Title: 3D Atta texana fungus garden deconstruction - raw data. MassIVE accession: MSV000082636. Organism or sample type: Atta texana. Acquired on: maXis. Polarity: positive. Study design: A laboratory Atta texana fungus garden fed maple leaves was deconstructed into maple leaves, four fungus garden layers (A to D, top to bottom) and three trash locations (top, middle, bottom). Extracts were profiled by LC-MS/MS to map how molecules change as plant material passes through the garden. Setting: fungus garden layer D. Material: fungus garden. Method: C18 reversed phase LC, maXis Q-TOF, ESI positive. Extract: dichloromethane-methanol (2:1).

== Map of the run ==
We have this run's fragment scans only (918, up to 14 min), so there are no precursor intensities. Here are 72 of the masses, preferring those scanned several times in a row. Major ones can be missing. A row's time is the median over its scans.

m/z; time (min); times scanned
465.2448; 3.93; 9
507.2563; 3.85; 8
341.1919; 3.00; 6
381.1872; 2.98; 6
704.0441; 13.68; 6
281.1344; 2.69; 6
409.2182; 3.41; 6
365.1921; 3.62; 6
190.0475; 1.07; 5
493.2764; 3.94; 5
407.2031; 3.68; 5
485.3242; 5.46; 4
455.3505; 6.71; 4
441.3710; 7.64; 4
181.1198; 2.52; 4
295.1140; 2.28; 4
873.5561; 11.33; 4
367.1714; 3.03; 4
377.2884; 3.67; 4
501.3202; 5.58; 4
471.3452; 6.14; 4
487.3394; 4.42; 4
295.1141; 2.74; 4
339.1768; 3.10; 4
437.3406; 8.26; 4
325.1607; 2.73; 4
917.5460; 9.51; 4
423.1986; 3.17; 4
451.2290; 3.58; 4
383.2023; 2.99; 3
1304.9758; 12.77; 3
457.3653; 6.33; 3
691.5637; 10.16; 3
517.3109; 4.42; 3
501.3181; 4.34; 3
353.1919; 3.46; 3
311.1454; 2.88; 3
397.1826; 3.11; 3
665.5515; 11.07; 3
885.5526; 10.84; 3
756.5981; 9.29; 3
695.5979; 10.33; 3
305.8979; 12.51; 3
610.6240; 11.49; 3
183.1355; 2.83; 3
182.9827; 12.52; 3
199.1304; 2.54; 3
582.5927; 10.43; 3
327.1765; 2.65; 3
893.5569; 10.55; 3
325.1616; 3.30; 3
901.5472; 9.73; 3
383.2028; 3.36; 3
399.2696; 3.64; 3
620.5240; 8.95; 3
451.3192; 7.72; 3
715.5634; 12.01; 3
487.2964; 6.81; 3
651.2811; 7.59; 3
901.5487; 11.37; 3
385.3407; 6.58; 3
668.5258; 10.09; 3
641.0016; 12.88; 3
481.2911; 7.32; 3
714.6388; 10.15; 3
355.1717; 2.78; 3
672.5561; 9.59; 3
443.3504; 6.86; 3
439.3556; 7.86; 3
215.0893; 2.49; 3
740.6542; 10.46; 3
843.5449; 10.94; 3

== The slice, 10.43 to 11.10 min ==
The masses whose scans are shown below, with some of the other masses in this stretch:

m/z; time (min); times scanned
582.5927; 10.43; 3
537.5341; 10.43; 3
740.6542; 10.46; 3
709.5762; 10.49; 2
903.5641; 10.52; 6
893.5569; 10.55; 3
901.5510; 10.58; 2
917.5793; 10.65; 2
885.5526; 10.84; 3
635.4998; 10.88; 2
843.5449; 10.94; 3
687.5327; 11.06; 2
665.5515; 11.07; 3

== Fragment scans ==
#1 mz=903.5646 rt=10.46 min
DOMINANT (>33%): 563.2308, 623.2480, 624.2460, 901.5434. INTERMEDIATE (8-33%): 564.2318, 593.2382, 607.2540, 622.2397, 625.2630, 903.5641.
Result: Ion C55H75N4O7+, likely [M+H]+ of C55H74N4O7; structure open. A better scan would help confirm this. Confidence 0.82.
Assigned peaks: 903.5641 C55H75N4O7+ precursor; 625.2630 C35H37N4O7+; 623.2480 C35H35N4O7+; 622.2397 C35H34N4O7+•; 607.2540 C35H35N4O6+; 593.2382 C34H33N4O6+; 563.2308 C33H31N4O5+

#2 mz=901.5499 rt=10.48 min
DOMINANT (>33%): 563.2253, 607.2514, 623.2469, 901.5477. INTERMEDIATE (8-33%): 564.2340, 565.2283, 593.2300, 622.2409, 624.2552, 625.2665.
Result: Ion formula probably C55H73N4O7+. A better scan would help confirm this. Confidence 0.71.
Assigned peaks: 901.5477 C55H73N4O7+ precursor; 625.2665 C35H37N4O7+; 624.2552 C35H36N4O7+•; 623.2469 C35H35N4O7+; 622.2409 C35H34N4O7+•; 607.2514 C35H35N4O6+; 593.2300 C35H33N2O7+; 564.2340 C33H32N4O5+•

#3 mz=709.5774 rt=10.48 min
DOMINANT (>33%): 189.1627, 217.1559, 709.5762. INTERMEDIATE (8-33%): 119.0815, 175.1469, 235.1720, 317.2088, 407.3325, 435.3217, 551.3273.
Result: Ion formula probably C46H77O5+. A better scan would help confirm this.

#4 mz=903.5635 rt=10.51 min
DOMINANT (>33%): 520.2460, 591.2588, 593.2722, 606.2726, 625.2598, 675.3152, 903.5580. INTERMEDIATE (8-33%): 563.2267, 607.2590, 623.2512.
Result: Ion C55H75N4O7+, likely [M+H]+ of C55H74N4O7; structure open. A better scan would help confirm this. Confidence 0.77.
Assigned peaks: 903.5580 C55H75N4O7+ precursor; 675.3152 C40H43N4O6+; 623.2512 C35H35N4O7+; 607.2590 C37H37NO7+•; 606.2726 C37H38N2O6+•; 591.2588 C35H35N4O5+; 563.2267 C33H31N4O5+

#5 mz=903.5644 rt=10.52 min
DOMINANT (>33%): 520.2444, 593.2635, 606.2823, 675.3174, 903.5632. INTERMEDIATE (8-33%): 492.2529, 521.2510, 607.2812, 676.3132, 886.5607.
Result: Ion C55H75N4O7+, likely [M+H]+ of C55H74N4O7; structure open. Confidence 0.76.
Assigned peaks: 903.5632 C55H75N4O7+ precursor; 886.5607 C55H74N4O6+•; 676.3132 C41H44N2O7+•; 675.3174 C40H43N4O6+; 607.2812 C37H39N2O6+; 606.2823 C38H40NO6+; 593.2635 C36H37N2O6+; 521.2510 C31H37O7+; 520.2444 C29H34N3O6+; 492.2529 C33H34NO3+

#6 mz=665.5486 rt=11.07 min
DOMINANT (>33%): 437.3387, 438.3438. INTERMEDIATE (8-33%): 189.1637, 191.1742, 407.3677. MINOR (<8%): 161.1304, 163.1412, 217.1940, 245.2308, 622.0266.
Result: Ion formula C44H73O4+; adduct and structure open. Confidence 0.93.
Assigned peaks: 437.3387 C30H45O2+; 407.3677 C30H47+; 217.1940 C16H25+; 189.1637 C14H21+

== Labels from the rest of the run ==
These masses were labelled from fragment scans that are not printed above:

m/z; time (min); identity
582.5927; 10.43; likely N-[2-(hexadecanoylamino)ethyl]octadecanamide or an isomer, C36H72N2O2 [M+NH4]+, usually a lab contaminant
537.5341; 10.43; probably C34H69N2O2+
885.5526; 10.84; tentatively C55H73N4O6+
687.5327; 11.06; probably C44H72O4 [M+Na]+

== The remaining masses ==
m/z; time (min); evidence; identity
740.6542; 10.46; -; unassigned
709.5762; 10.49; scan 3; tentatively C46H77O5+
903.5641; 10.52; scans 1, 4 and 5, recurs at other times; probably C55H74N4O7 [M+H]+ (perhaps background, or a peak's tail)
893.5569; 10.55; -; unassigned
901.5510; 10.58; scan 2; tentatively C55H73N4O7+
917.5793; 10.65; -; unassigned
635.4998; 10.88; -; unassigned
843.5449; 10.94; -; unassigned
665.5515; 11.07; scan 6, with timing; probably [M+H]+ of the molecule that gives 687.5327 (C44H72O4)

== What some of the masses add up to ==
- At 11.06 min, 2 masses probably come from one molecule, C44H72O4: 687.5327 [M+Na]+ and 665.5515 [M+H]+.